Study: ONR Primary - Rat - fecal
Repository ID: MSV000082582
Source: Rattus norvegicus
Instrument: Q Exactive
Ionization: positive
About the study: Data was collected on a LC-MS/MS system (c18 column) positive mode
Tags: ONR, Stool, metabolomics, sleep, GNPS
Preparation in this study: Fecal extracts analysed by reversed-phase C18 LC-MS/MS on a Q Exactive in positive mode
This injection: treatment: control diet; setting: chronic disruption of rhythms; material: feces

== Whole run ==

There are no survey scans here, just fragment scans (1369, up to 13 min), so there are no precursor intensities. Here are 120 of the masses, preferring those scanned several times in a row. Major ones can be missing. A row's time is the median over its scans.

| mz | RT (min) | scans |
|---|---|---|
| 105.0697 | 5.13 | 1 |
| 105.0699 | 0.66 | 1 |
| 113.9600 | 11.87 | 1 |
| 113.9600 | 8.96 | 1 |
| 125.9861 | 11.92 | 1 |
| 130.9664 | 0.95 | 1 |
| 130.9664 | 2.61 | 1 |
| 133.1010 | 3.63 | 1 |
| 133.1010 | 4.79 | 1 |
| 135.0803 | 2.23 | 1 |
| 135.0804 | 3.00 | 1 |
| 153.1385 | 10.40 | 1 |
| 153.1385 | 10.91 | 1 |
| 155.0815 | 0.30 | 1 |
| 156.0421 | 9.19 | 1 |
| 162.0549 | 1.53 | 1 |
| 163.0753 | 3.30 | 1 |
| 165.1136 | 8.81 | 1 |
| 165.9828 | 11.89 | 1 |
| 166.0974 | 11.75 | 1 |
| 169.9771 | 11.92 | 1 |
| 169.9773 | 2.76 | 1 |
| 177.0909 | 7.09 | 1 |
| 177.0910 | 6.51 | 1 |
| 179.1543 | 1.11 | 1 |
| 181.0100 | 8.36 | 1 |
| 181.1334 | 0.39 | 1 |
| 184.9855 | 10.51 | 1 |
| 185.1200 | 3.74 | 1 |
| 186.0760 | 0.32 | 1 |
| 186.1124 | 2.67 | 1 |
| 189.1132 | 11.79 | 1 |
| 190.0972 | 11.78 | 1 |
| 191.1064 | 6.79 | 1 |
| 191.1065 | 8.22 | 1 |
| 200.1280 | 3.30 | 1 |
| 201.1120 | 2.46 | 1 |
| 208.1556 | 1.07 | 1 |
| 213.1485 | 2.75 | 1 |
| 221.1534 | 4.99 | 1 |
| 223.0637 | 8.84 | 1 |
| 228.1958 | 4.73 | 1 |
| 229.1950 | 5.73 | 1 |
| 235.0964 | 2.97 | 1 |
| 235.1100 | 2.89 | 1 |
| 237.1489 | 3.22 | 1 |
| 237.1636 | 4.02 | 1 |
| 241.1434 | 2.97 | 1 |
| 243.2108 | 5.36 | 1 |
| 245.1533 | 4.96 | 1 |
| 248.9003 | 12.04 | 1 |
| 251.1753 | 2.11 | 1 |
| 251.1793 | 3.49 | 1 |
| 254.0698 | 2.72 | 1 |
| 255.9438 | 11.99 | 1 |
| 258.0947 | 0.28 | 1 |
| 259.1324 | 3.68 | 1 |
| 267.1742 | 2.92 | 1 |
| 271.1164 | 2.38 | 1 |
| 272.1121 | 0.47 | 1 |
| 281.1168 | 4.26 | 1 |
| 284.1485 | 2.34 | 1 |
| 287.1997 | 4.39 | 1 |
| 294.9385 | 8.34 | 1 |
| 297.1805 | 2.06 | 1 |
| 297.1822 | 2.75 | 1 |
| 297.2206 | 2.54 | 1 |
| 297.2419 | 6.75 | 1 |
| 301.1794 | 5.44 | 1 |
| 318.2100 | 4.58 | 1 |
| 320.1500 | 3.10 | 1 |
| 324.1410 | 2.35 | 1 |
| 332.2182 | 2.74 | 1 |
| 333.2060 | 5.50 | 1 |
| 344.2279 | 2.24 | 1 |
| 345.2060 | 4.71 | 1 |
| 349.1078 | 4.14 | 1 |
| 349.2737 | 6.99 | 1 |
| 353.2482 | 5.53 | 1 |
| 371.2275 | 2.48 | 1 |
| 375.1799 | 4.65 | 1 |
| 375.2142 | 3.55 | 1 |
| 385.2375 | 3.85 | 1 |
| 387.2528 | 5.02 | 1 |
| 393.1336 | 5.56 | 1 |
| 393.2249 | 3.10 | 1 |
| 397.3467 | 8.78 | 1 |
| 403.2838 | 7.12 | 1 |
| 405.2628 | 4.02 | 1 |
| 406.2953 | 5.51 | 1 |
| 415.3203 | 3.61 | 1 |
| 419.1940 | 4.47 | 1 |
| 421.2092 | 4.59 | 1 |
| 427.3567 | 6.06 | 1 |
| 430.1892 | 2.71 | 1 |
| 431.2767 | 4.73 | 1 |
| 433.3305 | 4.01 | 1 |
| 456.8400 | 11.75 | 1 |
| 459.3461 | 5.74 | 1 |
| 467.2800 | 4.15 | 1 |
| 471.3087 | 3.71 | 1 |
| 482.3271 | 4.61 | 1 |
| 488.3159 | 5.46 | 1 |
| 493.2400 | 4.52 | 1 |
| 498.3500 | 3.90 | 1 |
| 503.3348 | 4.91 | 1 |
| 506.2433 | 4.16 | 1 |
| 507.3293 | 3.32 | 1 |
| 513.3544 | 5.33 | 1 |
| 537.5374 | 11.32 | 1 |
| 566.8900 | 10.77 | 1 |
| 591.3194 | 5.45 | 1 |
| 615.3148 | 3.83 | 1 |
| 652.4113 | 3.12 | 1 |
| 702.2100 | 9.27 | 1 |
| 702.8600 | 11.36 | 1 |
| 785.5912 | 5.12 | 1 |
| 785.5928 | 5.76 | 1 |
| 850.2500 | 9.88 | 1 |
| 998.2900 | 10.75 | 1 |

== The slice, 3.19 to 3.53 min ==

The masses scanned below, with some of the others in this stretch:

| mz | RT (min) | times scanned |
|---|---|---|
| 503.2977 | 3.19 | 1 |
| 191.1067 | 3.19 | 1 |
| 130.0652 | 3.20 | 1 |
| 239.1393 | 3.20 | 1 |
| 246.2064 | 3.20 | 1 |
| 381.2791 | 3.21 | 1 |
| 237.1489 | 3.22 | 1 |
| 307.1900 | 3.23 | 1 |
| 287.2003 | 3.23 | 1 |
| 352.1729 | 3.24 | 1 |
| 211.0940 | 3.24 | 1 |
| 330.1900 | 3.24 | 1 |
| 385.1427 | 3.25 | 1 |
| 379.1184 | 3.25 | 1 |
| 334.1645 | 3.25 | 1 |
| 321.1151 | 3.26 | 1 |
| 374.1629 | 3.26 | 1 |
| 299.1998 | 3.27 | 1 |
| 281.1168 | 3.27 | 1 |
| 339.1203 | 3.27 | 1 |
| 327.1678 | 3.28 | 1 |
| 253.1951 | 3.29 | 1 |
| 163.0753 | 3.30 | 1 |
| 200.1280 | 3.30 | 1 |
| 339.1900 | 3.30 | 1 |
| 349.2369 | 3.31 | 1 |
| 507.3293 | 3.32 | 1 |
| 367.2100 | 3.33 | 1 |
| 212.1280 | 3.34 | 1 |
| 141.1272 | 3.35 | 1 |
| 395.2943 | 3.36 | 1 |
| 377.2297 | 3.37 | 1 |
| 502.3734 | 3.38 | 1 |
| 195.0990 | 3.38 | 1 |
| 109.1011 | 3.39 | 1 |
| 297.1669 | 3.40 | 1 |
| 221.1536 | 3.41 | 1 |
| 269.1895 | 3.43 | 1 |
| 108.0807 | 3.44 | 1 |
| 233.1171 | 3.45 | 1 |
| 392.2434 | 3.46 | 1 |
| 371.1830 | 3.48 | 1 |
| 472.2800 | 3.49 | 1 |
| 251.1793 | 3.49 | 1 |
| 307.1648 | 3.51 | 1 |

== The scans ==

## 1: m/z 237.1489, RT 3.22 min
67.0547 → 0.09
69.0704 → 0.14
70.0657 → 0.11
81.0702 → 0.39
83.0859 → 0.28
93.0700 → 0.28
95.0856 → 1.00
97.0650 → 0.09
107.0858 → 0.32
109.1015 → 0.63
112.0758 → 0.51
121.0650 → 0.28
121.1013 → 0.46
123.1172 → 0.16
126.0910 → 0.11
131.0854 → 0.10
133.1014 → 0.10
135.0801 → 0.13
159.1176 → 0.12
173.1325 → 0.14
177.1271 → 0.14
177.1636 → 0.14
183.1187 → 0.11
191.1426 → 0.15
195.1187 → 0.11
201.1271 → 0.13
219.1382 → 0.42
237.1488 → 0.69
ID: Precursor loses H2O to 219.1382, CH2O2 to 191.1426, C2H4O2 to 177.1271, CH2O2 + H2O to 173.1325. Low-mass fragments fit 173.1325 C13H17+, 159.1176 C12H15+, 133.1014 C10H13+, 131.0854 C10H11+, 123.1172 C9H15+, 121.1013 C9H13+, 121.0650 C8H9O+, 109.1015 C8H13+, 107.0858 C8H11+, 97.0650 C6H9O+, 95.0856 C7H11+, 93.0700 C7H9+, 83.0859 C6H11+, 81.0702 C6H9+, 70.0657 C4H8N+, 69.0704 C5H9+, 67.0547 C5H7+. Formula: undetermined. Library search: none.

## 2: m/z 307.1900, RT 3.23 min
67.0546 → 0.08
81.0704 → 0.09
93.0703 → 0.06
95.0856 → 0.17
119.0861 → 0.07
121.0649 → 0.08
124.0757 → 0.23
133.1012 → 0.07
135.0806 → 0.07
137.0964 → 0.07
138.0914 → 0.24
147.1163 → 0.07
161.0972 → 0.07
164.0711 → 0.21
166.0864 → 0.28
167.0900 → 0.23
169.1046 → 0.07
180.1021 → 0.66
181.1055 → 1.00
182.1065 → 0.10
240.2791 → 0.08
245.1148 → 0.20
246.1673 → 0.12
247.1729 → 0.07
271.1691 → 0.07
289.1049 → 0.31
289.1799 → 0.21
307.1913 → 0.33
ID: Composition C18H27O4+; not identified further. Another ion of the same compound would help confirm this. Some main peaks are unassigned, so the spectrum may be mixed.

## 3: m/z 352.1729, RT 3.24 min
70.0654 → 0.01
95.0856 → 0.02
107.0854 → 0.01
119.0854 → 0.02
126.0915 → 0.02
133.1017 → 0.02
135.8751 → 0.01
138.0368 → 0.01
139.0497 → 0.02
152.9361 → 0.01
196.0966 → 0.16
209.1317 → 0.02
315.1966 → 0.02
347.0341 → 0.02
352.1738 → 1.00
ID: Tentative composition C16H27NNaO6+. This scan alone may not settle the call. Estimated probability 0.69.
Peak assignments:
- 352.1738 = C16H27NNaO6+ precursor
- 196.0966 = C10H14NO3+
- 133.1017 = C10H13+
- 126.0915 = C7H12NO+
- 119.0854 = C9H11+
- 107.0854 = C8H11+
- 95.0856 = C7H11+
- 70.0654 = C4H8N+
Candidates for C16H27NO6 [M+Na]+, with the chance of each:
- Gabapentin enacarbil, CC(OC(=O)NCC1(CC(=O)O)CCCCC1)OC(=O)C(C)C, p=11%
- none of these, p=89%

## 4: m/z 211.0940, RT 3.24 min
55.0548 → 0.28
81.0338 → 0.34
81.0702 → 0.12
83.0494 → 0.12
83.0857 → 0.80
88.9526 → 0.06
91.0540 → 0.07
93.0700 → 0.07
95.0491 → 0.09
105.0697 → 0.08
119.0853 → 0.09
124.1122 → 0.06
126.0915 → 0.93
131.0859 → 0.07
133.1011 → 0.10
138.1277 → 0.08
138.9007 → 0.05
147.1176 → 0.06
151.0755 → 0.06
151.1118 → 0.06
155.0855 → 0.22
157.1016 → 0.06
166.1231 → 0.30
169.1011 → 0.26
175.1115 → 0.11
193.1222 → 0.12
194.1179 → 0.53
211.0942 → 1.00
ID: Tentative composition C9H16NaO4+.

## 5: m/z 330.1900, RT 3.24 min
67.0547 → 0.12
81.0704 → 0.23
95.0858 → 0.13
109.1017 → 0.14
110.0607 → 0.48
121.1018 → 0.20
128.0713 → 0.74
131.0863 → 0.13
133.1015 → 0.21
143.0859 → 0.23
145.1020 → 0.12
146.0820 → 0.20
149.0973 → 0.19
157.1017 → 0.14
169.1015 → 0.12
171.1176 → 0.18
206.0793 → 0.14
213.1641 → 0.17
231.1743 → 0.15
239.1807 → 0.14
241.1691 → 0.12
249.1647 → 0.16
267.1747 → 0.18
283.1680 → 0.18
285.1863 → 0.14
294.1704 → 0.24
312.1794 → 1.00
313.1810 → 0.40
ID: Precursor loses H2O to 312.1794, 2 H2O to 294.1704. Low-mass fragments fit 171.1176 C13H15+, 169.1015 C13H13+, 157.1017 C12H13+, 146.0820 C6H12NO3+, 145.1020 C11H13+, 143.0859 C11H11+, 133.1015 C10H13+, 131.0863 C10H11+, 128.0713 C6H10NO2+, 121.1018 C9H13+, 110.0607 C6H8NO+, 109.1017 C8H13+, 95.0858 C7H11+, 81.0704 C6H9+, 67.0547 C5H7+. Formula: undetermined. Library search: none.

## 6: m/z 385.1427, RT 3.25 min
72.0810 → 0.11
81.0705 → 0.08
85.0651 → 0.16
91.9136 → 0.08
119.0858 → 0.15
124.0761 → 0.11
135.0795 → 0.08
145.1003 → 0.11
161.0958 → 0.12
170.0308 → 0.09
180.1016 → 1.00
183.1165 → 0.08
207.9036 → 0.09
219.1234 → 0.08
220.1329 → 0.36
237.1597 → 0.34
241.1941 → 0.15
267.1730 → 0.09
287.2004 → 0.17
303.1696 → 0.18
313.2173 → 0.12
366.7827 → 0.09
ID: Tentative composition C17H25N2O6S+. This scan alone may not settle the call. Estimated probability 0.83.
Peak assignments:
- 303.1696 = C17H23N2O3+
- 237.1597 = C13H21N2O2+
- 220.1329 = C13H18NO2+
- 219.1234 = C10H19O5+
- 183.1165 = C14H15+
- 180.1016 = C10H14NO2+
- 161.0958 = C11H13O+
- 145.1003 = C11H13+
- 124.0761 = C7H10NO+
- 119.0858 = C9H11+
- 85.0651 = C5H9O+
- 81.0705 = C6H9+
- 72.0810 = C4H10N+

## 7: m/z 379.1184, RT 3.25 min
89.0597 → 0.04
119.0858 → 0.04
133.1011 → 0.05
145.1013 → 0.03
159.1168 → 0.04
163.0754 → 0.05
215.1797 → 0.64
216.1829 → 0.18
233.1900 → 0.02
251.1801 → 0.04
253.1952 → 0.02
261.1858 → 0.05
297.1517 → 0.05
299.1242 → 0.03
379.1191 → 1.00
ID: Likely formula C17H24O6S ([M+Na]+, ion C17H24NaO6S+). Another ion of the same compound would help confirm this. Estimated probability 0.89.
Peak assignments:
- 379.1191 = C17H24NaO6S+ precursor
- 215.1797 = C16H23+
- 163.0754 = C10H11O2+
- 159.1168 = C12H15+
- 145.1013 = C11H13+
- 133.1011 = C10H13+
- 119.0858 = C9H11+
- 89.0597 = C4H9O2+

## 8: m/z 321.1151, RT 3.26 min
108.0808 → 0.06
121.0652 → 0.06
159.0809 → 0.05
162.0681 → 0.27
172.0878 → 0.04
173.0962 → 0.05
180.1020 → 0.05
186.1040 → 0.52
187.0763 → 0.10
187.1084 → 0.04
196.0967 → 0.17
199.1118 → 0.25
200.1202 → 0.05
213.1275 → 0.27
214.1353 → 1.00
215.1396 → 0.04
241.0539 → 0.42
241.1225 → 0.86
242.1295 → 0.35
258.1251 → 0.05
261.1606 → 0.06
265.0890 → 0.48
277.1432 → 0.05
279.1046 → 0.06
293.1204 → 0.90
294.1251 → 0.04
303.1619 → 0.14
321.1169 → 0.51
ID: Precursor loses CO to 293.1204. Candidate ion formulas, none certain: C17H21O4S+ 0.89. If C17H21O4S+: assigned product ions: 293.1204 C16H21O3S+, 279.1046 C15H19O3S+, 277.1432 C16H21O4+, 265.0890 C14H17O3S+, 241.1225 C16H17O2+, 241.0539 C11H13O4S+, 213.1275 C15H17O+, 199.1118 C14H15O+, 187.0763 C12H11O2+, 173.0962 C12H13O+, 159.0809 C11H11O+, 121.0652 C8H9O+. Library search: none.

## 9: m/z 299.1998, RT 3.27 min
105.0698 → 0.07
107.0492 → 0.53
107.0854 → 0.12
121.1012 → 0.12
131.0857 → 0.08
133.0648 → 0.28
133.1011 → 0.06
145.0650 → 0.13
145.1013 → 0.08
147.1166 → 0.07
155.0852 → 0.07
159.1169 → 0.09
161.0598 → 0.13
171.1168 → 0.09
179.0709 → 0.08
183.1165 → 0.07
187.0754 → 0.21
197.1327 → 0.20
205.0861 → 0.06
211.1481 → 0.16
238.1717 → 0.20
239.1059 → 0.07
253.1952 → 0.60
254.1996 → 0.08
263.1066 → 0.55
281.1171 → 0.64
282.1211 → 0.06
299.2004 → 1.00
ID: Tentative composition C20H27O2+. Estimated probability 0.50.
Peak assignments:
- 299.2004 = C20H27O2+ precursor
- 253.1952 = C19H25+
- 238.1717 = C18H22+•
- 211.1481 = C16H19+
- 197.1327 = C15H17+
- 187.0754 = C12H11O2+
- 183.1165 = C14H15+
- 171.1168 = C13H15+
- 161.0598 = C10H9O2+
- 159.1169 = C12H15+
- 155.0852 = C12H11+
- 147.1166 = C11H15+
- 145.1013 = C11H13+
- 145.0650 = C10H9O+
- 133.1011 = C10H13+
- 133.0648 = C9H9O+
- 131.0857 = C10H11+
- 121.1012 = C9H13+
- 107.0854 = C8H11+
- 107.0492 = C7H7O+
- 105.0698 = C8H9+

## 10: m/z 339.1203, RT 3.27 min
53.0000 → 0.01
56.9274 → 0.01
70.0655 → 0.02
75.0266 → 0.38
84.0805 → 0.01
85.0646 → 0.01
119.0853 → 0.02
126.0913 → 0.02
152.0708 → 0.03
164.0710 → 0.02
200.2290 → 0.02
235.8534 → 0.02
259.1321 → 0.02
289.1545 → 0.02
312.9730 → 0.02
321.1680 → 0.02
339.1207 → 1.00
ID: Composition C18H20NaO5+; not identified further. Another ion of the same compound would help confirm this.

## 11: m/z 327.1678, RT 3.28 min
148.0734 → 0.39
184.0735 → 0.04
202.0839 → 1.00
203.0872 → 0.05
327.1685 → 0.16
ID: Tentative composition C17H24N2NaO3+. Estimated probability 0.69.
Peak assignments:
- 327.1685 = C17H24N2NaO3+ precursor
- 202.0839 = C10H13NNaO2+
- 148.0734 = C7H11NNaO+

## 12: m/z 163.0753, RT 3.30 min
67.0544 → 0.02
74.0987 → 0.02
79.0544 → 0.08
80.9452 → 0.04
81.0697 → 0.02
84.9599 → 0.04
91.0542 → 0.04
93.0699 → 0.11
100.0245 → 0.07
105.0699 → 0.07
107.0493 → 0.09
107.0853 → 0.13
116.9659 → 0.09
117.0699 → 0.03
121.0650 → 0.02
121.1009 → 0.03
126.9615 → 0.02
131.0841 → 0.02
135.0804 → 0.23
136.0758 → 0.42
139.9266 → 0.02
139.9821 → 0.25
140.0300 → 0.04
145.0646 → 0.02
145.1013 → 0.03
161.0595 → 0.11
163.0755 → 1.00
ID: Composition C10H11O2+; not identified further.

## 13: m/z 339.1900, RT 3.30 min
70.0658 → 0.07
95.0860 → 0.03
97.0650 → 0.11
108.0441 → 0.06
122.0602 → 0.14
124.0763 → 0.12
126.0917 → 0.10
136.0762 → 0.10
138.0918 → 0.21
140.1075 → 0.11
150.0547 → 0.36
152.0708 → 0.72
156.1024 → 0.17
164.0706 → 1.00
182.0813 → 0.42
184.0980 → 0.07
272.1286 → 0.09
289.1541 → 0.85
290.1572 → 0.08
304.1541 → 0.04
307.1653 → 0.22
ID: Precursor loses CH4O to 307.1653. Candidate ion formulas, none certain: C17H27N2O5+ 0.74. If right, neutral C17H26N2O5, [M+H]+. If C17H27N2O5+: fragment formulas: 307.1653 C16H23N2O4+, 289.1541 C16H21N2O3+, 272.1286 C16H18NO3+, 182.0813 C9H12NO3+, 164.0706 C9H10NO2+, 156.1024 C8H14NO2+, 152.0708 C8H10NO2+, 150.0547 C8H8NO2+, 140.1075 C8H14NO+, 138.0918 C8H12NO+, 136.0762 C8H10NO+, 126.0917 C7H12NO+, 124.0763 C7H10NO+, 122.0602 C7H8NO+, 108.0441 C6H6NO+, 97.0650 C6H9O+, 70.0658 C4H8N+. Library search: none.

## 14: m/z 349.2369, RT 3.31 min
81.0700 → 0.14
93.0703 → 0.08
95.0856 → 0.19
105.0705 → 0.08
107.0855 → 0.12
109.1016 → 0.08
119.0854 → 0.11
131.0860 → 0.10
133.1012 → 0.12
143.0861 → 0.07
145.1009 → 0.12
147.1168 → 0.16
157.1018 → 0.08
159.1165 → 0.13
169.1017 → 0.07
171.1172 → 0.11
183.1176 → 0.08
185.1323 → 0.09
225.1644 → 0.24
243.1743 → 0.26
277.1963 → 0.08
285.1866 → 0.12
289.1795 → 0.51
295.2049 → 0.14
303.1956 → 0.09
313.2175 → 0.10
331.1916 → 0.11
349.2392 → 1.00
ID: Tentatively Alfadolone, CC12CC(=O)C3C(CCC4CC(O)CCC43C)C1CCC2C(=O)CO (C21H32O4, [M+H]+). Estimated probability 0.50.
Peak assignments:
- 349.2392 = C21H33O4+ precursor
- 313.2175 = C21H29O2+
- 303.1956 = C19H27O3+
- 295.2049 = C21H27O+
- 289.1795 = C18H25O3+
- 277.1963 = C21H25+
- 243.1743 = C17H23O+
- 185.1323 = C14H17+
- 183.1176 = C14H15+
- 171.1172 = C13H15+
- 169.1017 = C13H13+
- 159.1165 = C12H15+
- 157.1018 = C12H13+
- 147.1168 = C11H15+
- 145.1009 = C11H13+
- 143.0861 = C11H11+
- 133.1012 = C10H13+
- 131.0860 = C10H11+
- 119.0854 = C9H11+
- 109.1016 = C8H13+
- 107.0855 = C8H11+
- 105.0705 = C8H9+
- 95.0856 = C7H11+
- 93.0703 = C7H9+
- 81.0700 = C6H9+
Candidates for C21H32O4 [M+H]+, with the chance of each:
- Alfadolone, CC12CC(=O)C3C(CCC4CC(O)CCC43C)C1CCC2C(=O)CO, p=50%
- CC(=O)C1(O)CCC2C3CCC4CC(O)CCC4(C)C3C(=O)CC21C, p=10%
- CC(=O)C1CCC2C3CCC4CC(O)C(O)CC4(C)C3C(=O)CC12C, p=8%
- CC(=O)C1(O)CCC2C3CC(=O)C4CC(O)CCC4(C)C3CCC21C, p=5%
- CC1(O)OC2OC3CC24C(CCC14)C1CCC2CC(O)CCC2(C)C31, p=4%
- none of these, p=23%

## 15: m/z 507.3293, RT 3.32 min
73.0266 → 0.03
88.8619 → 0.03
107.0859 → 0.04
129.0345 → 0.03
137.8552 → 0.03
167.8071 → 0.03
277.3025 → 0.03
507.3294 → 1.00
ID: Composition C27H48NaO7+; not identified further. Another ion of the same compound would help confirm this.

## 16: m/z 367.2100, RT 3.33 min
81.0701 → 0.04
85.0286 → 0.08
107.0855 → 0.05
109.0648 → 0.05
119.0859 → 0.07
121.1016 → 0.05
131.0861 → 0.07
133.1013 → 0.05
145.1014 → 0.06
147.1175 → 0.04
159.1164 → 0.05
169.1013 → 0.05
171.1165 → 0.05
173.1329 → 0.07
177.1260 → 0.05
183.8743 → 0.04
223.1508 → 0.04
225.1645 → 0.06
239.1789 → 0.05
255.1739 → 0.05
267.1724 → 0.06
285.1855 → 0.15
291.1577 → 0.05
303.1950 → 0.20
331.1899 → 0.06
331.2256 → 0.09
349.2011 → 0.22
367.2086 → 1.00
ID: Precursor loses H2O to 349.2011, 2 H2O to 331.1899, CH2O2 + H2O to 303.1950. Candidate ion formulas, none certain: C20H31O6+ 0.78. If C20H31O6+: fragments: 349.2011 C20H29O5+, 331.1899 C20H27O4+, 303.1950 C19H27O3+, 285.1855 C19H25O2+, 255.1739 C18H23O+, 239.1789 C18H23+, 225.1645 C17H21+, 173.1329 C13H17+, 171.1165 C13H15+, 169.1013 C13H13+, 159.1164 C12H15+, 147.1175 C11H15+, 145.1014 C11H13+, 133.1013 C10H13+, 131.0861 C10H11+, 121.1016 C9H13+, 119.0859 C9H11+, 109.0648 C7H9O+, 107.0855 C8H11+, 85.0286 C4H5O2+, 81.0701 C6H9+. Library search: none. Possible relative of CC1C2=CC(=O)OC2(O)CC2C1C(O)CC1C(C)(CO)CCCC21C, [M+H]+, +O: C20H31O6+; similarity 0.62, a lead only.

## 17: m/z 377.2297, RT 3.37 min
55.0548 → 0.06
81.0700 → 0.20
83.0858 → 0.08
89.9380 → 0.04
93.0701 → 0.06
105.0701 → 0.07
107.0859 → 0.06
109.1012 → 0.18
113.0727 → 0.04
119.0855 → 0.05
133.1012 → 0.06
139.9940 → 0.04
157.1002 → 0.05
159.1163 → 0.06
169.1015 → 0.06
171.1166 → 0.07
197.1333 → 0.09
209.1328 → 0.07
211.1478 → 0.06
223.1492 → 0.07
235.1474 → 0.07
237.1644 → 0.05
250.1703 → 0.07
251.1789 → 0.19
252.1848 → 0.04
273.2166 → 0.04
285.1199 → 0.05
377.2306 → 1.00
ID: Tentative composition C20H34NaO5+. Estimated probability 0.55.
Peak assignments:
- 377.2306 = C20H34NaO5+ precursor
- 251.1789 = C19H23+
- 237.1644 = C18H21+
- 235.1474 = C18H19+
- 223.1492 = C17H19+
- 197.1333 = C15H17+
- 171.1166 = C13H15+
- 169.1015 = C13H13+
- 159.1163 = C12H15+
- 133.1012 = C10H13+
- 119.0855 = C9H11+
- 109.1012 = C8H13+
- 107.0859 = C8H11+
- 105.0701 = C8H9+
- 93.0701 = C7H9+
- 83.0858 = C6H11+
- 81.0700 = C6H9+
- 55.0548 = C4H7+

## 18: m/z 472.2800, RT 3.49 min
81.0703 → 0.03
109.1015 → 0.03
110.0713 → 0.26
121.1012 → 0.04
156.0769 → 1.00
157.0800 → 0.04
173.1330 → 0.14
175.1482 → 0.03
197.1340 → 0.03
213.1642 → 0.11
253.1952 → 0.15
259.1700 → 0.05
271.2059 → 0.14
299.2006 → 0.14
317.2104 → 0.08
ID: Tentative composition C26H38N3O5+. Estimated probability 0.70.
Peak assignments:
- 317.2104 = C20H29O3+
- 299.2006 = C20H27O2+
- 271.2059 = C19H27O+
- 259.1700 = C17H23O2+
- 253.1952 = C19H25+
- 213.1642 = C16H21+
- 173.1330 = C13H17+
- 156.0769 = C6H10N3O2+
- 110.0713 = C5H8N3+

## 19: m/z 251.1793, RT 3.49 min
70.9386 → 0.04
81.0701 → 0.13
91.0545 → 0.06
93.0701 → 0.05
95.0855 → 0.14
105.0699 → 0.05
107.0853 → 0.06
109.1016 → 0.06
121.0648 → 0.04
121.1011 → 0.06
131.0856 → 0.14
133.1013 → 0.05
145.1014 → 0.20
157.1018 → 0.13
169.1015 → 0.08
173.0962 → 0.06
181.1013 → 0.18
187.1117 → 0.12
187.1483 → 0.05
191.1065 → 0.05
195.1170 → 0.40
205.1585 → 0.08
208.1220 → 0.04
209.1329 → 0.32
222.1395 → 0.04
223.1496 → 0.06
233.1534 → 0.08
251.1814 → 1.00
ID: Precursor loses C2H4 to 223.1496, C3H6 to 209.1329, C4H8 to 195.1170. Candidate ion formulas, none certain: C19H23+ 0.80. If C19H23+: peaks explained: 209.1329 C16H17+, 195.1170 C15H15+, 187.1483 C14H19+, 181.1013 C14H13+, 169.1015 C13H13+, 157.1018 C12H13+, 145.1014 C11H13+, 133.1013 C10H13+, 131.0856 C10H11+, 121.1011 C9H13+, 109.1016 C8H13+, 107.0853 C8H11+, 105.0699 C8H9+, 95.0855 C7H11+, 93.0701 C7H9+, 91.0545 C7H7+, 81.0701 C6H9+. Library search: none.

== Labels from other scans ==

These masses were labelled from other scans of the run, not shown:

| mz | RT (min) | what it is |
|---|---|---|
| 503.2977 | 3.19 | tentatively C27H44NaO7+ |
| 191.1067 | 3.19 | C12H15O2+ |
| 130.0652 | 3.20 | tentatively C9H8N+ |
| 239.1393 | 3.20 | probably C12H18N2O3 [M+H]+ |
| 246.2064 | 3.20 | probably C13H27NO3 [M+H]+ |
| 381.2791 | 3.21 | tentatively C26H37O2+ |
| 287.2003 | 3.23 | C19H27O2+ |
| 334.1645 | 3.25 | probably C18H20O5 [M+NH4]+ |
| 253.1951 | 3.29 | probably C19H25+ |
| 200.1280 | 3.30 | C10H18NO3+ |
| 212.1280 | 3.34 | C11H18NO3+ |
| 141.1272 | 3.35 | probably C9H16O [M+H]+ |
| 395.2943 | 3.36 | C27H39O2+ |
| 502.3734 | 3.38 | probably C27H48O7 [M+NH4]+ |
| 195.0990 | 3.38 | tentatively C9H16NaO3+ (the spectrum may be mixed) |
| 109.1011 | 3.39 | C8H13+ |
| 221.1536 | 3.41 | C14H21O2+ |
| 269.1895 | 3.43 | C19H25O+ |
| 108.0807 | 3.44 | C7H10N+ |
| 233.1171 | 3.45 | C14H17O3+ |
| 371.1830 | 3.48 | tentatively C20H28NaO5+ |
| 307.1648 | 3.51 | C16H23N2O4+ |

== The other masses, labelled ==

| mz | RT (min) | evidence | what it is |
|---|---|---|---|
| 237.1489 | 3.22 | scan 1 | unlabelled |
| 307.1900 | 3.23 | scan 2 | probably C18H27O4+ (the spectrum may be mixed) |
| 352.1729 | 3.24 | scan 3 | tentatively C16H27NNaO6+ |
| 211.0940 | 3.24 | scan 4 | tentatively C9H16NaO4+ |
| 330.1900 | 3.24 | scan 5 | unlabelled |
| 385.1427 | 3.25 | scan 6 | tentatively C17H25N2O6S+ |
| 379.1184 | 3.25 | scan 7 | probably C17H24O6S [M+Na]+ |
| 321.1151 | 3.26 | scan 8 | unlabelled |
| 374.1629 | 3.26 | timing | probably [M+NH4]+ of the molecule that gives 379.1184 (C17H24O6S) |
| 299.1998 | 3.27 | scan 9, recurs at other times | tentatively C20H27O2+ (perhaps background, or a peak's tail) |
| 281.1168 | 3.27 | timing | probably [M+H-2H2O]+ of the molecule that gives 334.1645 (C18H20O5) |
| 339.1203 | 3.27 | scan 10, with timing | probably [M+Na]+ of the molecule that gives 334.1645 (C18H20O5) |
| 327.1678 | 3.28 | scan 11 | tentatively C17H24N2NaO3+ |
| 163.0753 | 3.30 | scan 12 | probably C10H11O2+ |
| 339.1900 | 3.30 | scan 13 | unlabelled |
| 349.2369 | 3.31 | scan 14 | tentatively Alfadolone, C21H32O4 [M+H]+ |
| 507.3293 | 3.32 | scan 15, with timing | probably [M+Na]+ of the molecule that gives 502.3734 (C27H48O7) |
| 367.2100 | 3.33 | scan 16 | unlabelled |
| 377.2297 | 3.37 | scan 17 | tentatively C20H34NaO5+ |
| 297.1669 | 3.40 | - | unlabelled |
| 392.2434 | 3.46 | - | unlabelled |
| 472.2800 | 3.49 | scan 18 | tentatively C26H38N3O5+ |
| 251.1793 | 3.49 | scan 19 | unlabelled |

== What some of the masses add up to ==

- At 3.25 min, 2 masses probably come from one molecule, C17H24O6S: 379.1184 [M+Na]+ and 374.1629 [M+NH4]+.
- At 3.25 min, 3 masses probably come from one molecule, C18H20O5: 334.1645 [M+NH4]+, 339.1203 [M+Na]+ and 281.1168 [M+H-2H2O]+.
- At 3.38 min, 2 masses probably come from one molecule, C27H48O7: 502.3734 [M+NH4]+ and 507.3293 [M+Na]+.